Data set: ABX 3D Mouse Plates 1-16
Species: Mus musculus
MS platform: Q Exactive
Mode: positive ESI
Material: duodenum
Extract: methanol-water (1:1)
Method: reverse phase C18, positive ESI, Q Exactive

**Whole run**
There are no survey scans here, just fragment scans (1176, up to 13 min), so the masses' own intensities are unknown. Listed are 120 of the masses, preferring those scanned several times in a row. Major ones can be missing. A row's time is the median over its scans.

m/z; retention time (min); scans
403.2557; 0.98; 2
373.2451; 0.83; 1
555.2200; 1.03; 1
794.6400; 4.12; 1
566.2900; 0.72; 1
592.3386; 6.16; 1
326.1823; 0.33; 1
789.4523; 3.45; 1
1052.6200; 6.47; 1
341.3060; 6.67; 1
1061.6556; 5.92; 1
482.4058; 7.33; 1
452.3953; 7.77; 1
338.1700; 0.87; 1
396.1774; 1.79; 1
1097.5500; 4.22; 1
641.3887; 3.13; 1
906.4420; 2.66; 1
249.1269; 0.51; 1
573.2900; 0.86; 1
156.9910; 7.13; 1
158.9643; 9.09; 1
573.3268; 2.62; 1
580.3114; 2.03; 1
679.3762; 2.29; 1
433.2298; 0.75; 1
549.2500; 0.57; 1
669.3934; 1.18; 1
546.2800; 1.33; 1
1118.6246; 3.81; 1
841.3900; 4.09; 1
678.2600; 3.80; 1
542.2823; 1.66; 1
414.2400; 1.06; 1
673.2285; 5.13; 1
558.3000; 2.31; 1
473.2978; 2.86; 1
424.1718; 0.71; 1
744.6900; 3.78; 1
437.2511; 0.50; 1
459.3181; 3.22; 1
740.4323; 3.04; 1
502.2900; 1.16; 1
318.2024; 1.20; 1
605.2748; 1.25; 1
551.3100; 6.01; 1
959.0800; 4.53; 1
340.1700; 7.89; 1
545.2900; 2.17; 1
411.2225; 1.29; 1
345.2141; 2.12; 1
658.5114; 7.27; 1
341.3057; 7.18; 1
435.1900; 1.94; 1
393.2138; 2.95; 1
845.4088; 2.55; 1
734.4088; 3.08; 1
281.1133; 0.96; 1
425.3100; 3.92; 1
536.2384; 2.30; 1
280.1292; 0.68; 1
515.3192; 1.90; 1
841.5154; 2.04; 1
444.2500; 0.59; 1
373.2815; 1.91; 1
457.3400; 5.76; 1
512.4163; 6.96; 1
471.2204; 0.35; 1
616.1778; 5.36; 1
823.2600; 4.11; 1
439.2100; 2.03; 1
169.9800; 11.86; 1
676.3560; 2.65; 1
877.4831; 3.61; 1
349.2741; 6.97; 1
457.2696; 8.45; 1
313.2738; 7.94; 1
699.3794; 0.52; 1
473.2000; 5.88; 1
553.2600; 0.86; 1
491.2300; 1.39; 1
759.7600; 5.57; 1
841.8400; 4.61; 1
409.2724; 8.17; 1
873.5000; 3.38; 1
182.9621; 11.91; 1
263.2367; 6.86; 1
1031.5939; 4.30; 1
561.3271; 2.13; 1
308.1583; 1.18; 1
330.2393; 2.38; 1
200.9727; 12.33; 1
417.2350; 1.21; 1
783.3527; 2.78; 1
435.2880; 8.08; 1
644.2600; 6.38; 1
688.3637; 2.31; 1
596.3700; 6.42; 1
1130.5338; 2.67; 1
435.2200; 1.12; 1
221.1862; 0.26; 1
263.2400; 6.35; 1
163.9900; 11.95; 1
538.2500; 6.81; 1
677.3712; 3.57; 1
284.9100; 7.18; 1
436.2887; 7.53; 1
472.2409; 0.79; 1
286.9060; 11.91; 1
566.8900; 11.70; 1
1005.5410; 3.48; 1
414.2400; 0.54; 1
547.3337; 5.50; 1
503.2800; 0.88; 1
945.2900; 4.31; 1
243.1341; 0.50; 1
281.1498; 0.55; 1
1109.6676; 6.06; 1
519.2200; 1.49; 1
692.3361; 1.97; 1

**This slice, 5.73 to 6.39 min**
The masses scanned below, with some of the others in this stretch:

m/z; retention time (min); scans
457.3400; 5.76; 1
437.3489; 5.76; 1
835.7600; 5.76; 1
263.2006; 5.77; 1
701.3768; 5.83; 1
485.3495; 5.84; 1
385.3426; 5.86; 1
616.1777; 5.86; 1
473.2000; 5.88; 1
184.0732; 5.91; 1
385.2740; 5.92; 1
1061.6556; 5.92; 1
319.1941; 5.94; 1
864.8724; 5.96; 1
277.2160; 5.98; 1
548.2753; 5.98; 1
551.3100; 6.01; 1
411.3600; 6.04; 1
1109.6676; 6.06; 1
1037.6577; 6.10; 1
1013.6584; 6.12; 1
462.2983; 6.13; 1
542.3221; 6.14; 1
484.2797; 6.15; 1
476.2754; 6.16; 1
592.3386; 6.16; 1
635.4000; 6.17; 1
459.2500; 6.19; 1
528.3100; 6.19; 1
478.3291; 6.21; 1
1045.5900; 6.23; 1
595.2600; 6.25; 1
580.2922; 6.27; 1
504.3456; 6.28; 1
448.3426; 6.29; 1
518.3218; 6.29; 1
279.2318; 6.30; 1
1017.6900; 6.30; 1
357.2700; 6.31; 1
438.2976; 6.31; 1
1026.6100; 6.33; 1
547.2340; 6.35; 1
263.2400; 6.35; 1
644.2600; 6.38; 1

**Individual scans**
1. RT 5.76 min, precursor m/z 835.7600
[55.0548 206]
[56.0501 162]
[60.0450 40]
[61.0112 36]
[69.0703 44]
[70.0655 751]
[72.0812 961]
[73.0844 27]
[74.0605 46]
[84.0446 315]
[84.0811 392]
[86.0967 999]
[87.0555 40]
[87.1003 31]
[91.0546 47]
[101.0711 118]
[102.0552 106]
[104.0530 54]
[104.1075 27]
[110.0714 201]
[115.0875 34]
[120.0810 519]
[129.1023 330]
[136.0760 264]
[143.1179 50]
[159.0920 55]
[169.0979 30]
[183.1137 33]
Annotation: By mass alone: 159.0920 C10H11N2+, 136.0760 C8H10NO+, 120.0810 C8H10N+, 110.0714 C5H8N3+, 102.0552 C4H8NO2+, 101.0711 C4H9N2O+, 86.0967 C5H12N+, 84.0811 C5H10N+, 84.0446 C4H6NO+, 72.0812 C4H10N+, 70.0655 C4H8N+, 56.0501 C3H6N+, 55.0548 C4H7+. Often a marker: 136.0760 (tyrosine immonium), 120.0810 (phenylalanine immonium), 110.0714 (histidine immonium); isomers are possible. Formula: undetermined. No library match.

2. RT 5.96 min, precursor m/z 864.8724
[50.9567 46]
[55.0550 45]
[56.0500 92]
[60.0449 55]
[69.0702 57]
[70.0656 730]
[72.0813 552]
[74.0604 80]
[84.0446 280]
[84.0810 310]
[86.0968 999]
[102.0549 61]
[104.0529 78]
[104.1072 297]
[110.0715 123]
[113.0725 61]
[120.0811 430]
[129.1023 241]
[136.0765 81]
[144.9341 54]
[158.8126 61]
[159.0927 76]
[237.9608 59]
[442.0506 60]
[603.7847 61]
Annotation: By mass alone: 136.0765 C8H10NO+, 120.0811 C8H10N+, 110.0715 C5H8N3+, 104.1072 C5H14NO+, 102.0549 C4H8NO2+, 86.0968 C5H12N+, 84.0810 C5H10N+, 84.0446 C4H6NO+, 74.0604 C3H8NO+, 72.0813 C4H10N+, 70.0656 C4H8N+, 69.0702 C5H9+, 60.0449 C2H6NO+, 56.0500 C3H6N+. Often a marker: 120.0811 (phenylalanine immonium), 104.1072 (choline), 86.0968 (leucine or isoleucine immonium); isomers are possible. Formula: undetermined. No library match.

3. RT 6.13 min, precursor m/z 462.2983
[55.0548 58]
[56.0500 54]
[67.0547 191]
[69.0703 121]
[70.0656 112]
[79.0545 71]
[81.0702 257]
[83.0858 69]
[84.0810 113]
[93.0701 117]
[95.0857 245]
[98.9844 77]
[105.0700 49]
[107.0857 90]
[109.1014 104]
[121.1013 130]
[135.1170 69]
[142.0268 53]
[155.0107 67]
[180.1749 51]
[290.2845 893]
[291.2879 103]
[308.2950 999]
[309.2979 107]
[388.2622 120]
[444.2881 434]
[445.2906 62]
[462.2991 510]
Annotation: Probably LPE O-18:3, C23H44NO6P, as [M+H]+. Confidence 0.85.
Fragment ions:
55.0548: C4H7+
56.0500: C3H6N+
67.0547: C5H7+
69.0703: C5H9+
70.0656: C4H8N+
79.0545: C6H7+
81.0702: C6H9+
83.0858: C6H11+
84.0810: C5H10N+
93.0701: C7H9+
95.0857: C7H11+
98.9844: H4O4P+
105.0700: C8H9+
107.0857: C8H11+
109.1014: C8H13+
121.1013: C9H13+
135.1170: C10H15+
142.0268: C2H9NO4P+
155.0107: C3H8O5P+
180.1749: C12H22N+
290.2845: C20H36N+
308.2950: C20H38NO+
388.2622: C20H39NO4P+
444.2881: C23H43NO5P+
462.2991: C23H45NO6P+ (precursor)

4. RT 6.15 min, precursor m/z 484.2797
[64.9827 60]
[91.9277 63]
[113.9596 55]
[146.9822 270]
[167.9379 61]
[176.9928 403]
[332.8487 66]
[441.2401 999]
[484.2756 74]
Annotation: Comes out with scan 3, and the two masses fit one molecule, C23H44NO6P, as [M+H]+ there and [M+Na]+ here. A weak lead: LPE O-18:3, C23H44NO6P, [M+Na]+. Confidence 0.62.
Fragment ions:
146.9822: C2H5NaO4P+
176.9928: C3H7NaO5P+
441.2401: C21H39NaO6P+
484.2756: C23H44NNaO6P+ (precursor)

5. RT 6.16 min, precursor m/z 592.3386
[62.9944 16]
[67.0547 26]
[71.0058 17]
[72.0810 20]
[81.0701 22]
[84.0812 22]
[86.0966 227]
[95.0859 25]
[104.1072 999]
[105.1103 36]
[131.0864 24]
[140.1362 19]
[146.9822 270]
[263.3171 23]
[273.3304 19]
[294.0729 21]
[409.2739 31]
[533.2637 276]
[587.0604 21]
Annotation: A weak lead: LPC 22:5, C30H52NO7P, [M+Na]+. Confidence 0.56.
Fragment ions:
86.0966: C5H12N+
104.1072: C5H14NO+
146.9822: C2H5NaO4P+
533.2637: C27H43NaO7P+

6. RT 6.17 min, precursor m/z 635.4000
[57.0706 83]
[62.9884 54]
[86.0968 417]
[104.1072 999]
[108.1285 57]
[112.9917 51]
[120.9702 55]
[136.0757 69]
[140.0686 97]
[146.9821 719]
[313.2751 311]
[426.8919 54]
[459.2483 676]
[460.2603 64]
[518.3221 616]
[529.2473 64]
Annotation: By mass alone: 136.0757 C8H10NO+, 104.1072 C5H14NO+, 86.0968 C5H12N+, 57.0706 C4H9+. Often a marker: 104.1072 (choline), 86.0968 (leucine or isoleucine immonium); isomers are possible. Formula: undetermined. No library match.

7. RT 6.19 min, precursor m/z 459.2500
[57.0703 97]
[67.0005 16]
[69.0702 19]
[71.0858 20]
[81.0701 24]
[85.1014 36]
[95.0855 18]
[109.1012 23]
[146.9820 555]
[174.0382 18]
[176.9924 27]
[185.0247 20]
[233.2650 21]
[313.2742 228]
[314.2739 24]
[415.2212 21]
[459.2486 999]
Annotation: Tentative composition C21H41NaO7P+. Confidence 0.59.
Candidates for C21H41O7P [M+Na]+, with the chance of each:
CCCCCCCCCCCCCCCC(=O)OCC(O)COP1(=O)OCCO1 (in silico): 12%
other: 88%
Fragment ions:
57.0703: C4H9+
81.0701: C6H9+
85.1014: C6H13+
109.1012: C8H13+
146.9820: C2H5NaO4P+
176.9924: C3H7NaO5P+
313.2742: C19H37O3+
459.2486: C21H41NaO7P+ (precursor)

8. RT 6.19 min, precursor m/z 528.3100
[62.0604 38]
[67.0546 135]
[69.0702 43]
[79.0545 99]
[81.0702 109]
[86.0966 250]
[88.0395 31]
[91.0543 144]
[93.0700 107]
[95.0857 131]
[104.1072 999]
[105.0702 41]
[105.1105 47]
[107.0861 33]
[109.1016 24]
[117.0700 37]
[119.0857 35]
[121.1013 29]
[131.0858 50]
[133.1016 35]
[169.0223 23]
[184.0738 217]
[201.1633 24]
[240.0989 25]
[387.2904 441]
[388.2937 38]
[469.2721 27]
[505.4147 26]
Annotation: Tentative composition C27H47NO7P+. Confidence 0.65.
Fragment ions:
67.0546: C5H7+
69.0702: C5H9+
79.0545: C6H7+
81.0702: C6H9+
86.0966: C5H12N+
91.0543: C7H7+
93.0700: C7H9+
95.0857: C7H11+
104.1072: C5H14NO+
105.0702: C8H9+
131.0858: C10H11+
184.0738: C5H15NO4P+
387.2904: C25H39O3+

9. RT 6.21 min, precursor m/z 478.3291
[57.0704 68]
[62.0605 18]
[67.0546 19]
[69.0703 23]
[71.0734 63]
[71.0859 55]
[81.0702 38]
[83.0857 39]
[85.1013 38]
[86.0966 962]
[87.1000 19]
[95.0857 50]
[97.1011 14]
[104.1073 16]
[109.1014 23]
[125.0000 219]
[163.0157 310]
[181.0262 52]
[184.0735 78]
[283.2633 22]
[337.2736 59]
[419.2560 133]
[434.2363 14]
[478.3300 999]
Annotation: Probably LPC 16:0, C24H50NO7P, as [M+H-H2O]+. Confidence 0.73.
Fragment ions:
57.0704: C4H9+
71.0859: C5H11+
83.0857: C6H11+
86.0966: C5H12N+
95.0857: C7H11+
125.0000: C2H6O4P+
163.0157: C5H8O4P+
181.0262: C5H10O5P+
184.0735: C5H15NO4P+
337.2736: C21H37O3+
419.2560: C21H40O6P+
478.3300: C24H49NO6P+ (precursor)

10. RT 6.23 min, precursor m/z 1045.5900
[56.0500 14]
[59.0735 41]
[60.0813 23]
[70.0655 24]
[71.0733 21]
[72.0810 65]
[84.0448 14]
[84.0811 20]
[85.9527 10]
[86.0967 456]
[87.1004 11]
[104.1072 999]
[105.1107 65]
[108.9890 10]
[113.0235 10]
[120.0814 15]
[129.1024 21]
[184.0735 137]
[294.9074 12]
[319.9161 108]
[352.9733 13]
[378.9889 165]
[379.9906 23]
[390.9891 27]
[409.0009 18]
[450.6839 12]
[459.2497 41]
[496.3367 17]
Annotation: By mass alone: 104.1072 C5H14NO+, 86.0967 C5H12N+, 72.0810 C4H10N+. Often a marker: 104.1072 (choline); isomers are possible. Formula: undetermined. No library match.

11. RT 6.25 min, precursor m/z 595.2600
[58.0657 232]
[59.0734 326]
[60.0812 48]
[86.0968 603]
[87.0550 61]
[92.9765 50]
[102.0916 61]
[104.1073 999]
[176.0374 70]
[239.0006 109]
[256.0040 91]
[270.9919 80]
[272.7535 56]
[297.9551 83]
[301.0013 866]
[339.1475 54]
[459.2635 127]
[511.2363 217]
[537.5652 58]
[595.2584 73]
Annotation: By mass alone: 104.1073 C5H14NO+, 102.0916 C5H12NO+, 87.0550 C3H7N2O+, 86.0968 C5H12N+, 58.0657 C3H8N+. Often a marker: 104.1073 (choline), 86.0968 (leucine or isoleucine immonium); isomers are possible. Formula: undetermined. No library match.

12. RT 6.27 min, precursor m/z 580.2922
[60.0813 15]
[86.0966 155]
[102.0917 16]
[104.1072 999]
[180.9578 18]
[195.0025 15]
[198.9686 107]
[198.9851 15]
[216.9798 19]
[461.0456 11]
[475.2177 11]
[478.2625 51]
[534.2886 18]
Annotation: By mass alone: 104.1072 C5H14NO+, 86.0966 C5H12N+. Often a marker: 104.1072 (choline), 86.0966 (leucine or isoleucine immonium); isomers are possible. Formula: undetermined. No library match.

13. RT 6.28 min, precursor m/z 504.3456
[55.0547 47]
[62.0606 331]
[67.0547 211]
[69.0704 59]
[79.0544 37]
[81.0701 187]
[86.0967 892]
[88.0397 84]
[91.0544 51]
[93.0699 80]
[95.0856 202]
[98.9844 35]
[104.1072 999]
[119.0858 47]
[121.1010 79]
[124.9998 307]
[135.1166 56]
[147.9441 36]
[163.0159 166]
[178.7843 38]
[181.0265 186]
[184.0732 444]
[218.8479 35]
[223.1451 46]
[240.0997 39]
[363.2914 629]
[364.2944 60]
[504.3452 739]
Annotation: Likely formula C26H50NO6P ([M+H]+, ion C26H51NO6P+). Confidence 0.89. Class: Glycerophospholipids.
Fragment ions:
55.0547: C4H7+
62.0606: C2H8NO+
67.0547: C5H7+
69.0704: C5H9+
81.0701: C6H9+
86.0967: C5H12N+
88.0397: C3H6NO2+
91.0544: C7H7+
93.0699: C7H9+
95.0856: C7H11+
104.1072: C5H14NO+
119.0858: C9H11+
121.1010: C9H13+
124.9998: C2H6O4P+
135.1166: C10H15+
163.0159: C5H8O4P+
181.0265: C5H10O5P+
184.0732: C5H15NO4P+
363.2914: C23H39O3+
504.3452: C26H51NO6P+ (precursor)

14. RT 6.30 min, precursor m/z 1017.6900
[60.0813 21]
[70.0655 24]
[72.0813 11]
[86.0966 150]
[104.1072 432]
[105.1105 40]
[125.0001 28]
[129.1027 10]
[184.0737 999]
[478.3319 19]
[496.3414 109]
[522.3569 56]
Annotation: By mass alone: 104.1072 C5H14NO+, 86.0966 C5H12N+. Often a marker: 104.1072 (choline); isomers are possible. Formula: undetermined. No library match.

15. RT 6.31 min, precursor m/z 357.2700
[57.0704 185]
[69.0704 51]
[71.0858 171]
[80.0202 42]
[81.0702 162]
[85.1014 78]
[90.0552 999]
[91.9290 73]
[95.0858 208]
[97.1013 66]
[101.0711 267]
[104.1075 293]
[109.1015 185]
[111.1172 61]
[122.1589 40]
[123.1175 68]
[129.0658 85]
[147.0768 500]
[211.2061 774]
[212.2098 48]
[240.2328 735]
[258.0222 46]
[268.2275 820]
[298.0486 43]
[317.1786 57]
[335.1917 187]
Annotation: By mass alone: 147.0768 C5H11N2O3+, 129.0658 C5H9N2O2+, 123.1175 C9H15+, 111.1172 C8H15+, 109.1015 C8H13+, 104.1075 C5H14NO+, 101.0711 C4H9N2O+, 97.1013 C7H13+, 95.0858 C7H11+, 90.0552 C3H8NO2+, 85.1014 C6H13+, 81.0702 C6H9+, 71.0858 C5H11+, 69.0704 C5H9+, 57.0704 C4H9+. Often a marker: 104.1075 (choline); isomers are possible. Formula: undetermined. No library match.

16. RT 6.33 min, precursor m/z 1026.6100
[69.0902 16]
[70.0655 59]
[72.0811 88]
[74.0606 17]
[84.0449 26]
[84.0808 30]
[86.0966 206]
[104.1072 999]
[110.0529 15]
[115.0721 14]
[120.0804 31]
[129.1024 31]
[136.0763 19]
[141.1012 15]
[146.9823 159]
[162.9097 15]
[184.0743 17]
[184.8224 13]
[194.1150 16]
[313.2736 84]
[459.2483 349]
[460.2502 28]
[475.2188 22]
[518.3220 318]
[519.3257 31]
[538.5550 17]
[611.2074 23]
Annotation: By mass alone: 104.1072 C5H14NO+, 86.0966 C5H12N+, 72.0811 C4H10N+, 70.0655 C4H8N+. Often a marker: 104.1072 (choline); isomers are possible. Formula: undetermined. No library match.

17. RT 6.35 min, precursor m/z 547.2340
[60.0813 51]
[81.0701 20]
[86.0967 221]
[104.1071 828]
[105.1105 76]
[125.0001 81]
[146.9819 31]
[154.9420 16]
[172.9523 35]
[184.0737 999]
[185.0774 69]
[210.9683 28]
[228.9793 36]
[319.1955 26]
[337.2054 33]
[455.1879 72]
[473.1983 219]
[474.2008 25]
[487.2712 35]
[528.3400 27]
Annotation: By mass alone: 104.1071 C5H14NO+, 86.0967 C5H12N+, 60.0813 C3H10N+. Often a marker: 104.1071 (choline); isomers are possible. Formula: undetermined. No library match.

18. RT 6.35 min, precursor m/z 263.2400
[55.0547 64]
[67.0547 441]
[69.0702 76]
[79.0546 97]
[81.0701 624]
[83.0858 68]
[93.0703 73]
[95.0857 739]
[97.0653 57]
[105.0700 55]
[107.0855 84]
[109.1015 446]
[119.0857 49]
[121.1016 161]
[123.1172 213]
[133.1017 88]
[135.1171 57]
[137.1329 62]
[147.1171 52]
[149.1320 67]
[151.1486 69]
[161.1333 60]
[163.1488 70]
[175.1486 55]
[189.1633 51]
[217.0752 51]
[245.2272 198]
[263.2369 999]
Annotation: Tentative composition C18H31O+. Confidence 0.80.
Fragment ions:
55.0547: C4H7+
67.0547: C5H7+
69.0702: C5H9+
79.0546: C6H7+
81.0701: C6H9+
83.0858: C6H11+
93.0703: C7H9+
95.0857: C7H11+
97.0653: C6H9O+
105.0700: C8H9+
107.0855: C8H11+
109.1015: C8H13+
119.0857: C9H11+
121.1016: C9H13+
123.1172: C9H15+
133.1017: C10H13+
135.1171: C10H15+
137.1329: C10H17+
147.1171: C11H15+
149.1320: C11H17+
151.1486: C11H19+
161.1333: C12H17+
163.1488: C12H19+
175.1486: C13H19+
189.1633: C14H21+
245.2272: C18H29+
263.2369: C18H31O+ (precursor)

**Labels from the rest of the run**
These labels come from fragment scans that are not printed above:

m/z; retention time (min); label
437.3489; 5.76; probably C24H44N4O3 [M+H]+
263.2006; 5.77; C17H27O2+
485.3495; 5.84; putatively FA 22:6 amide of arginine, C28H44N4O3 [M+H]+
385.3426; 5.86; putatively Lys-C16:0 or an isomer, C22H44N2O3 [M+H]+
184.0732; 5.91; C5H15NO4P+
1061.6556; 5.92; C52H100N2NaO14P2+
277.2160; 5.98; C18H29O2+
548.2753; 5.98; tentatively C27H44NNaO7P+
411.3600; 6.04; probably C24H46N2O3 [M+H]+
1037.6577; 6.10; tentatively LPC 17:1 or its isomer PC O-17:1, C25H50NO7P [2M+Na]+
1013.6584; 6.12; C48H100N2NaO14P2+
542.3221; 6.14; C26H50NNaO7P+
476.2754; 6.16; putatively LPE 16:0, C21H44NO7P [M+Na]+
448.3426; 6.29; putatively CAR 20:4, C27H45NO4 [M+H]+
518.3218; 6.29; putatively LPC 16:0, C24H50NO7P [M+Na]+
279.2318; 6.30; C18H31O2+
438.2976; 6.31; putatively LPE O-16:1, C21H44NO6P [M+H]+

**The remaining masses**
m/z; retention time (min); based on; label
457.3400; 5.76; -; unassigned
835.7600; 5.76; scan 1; unassigned
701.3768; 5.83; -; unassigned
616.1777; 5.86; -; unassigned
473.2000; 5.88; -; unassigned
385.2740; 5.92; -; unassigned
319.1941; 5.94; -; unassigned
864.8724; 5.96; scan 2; unassigned
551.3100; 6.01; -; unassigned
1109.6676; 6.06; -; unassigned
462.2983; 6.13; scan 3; likely LPE O-18:3, C23H44NO6P [M+H]+
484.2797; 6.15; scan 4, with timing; probably [M+Na]+ of the molecule that gives 462.2983 (likely LPE O-18:3)
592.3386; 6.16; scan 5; tentatively LPC 22:5, C30H52NO7P [M+Na]+
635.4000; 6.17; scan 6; unassigned
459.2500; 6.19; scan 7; tentatively C21H41NaO7P+
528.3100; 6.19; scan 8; tentatively C27H47NO7P+
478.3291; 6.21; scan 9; likely LPC 16:0, C24H50NO7P [M+H-H2O]+
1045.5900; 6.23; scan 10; unassigned
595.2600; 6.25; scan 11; unassigned
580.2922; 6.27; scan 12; unassigned
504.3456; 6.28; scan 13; probably C26H50NO6P [M+H]+
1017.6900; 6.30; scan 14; unassigned
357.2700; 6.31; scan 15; unassigned
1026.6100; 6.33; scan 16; unassigned
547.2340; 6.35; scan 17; unassigned
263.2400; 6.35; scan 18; tentatively C18H31O+
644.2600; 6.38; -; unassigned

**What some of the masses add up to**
- At 6.13 min, 2 masses probably come from one molecule, likely LPE O-18:3 (C23H44NO6P): 462.2983 [M+H]+ and 484.2797 [M+Na]+.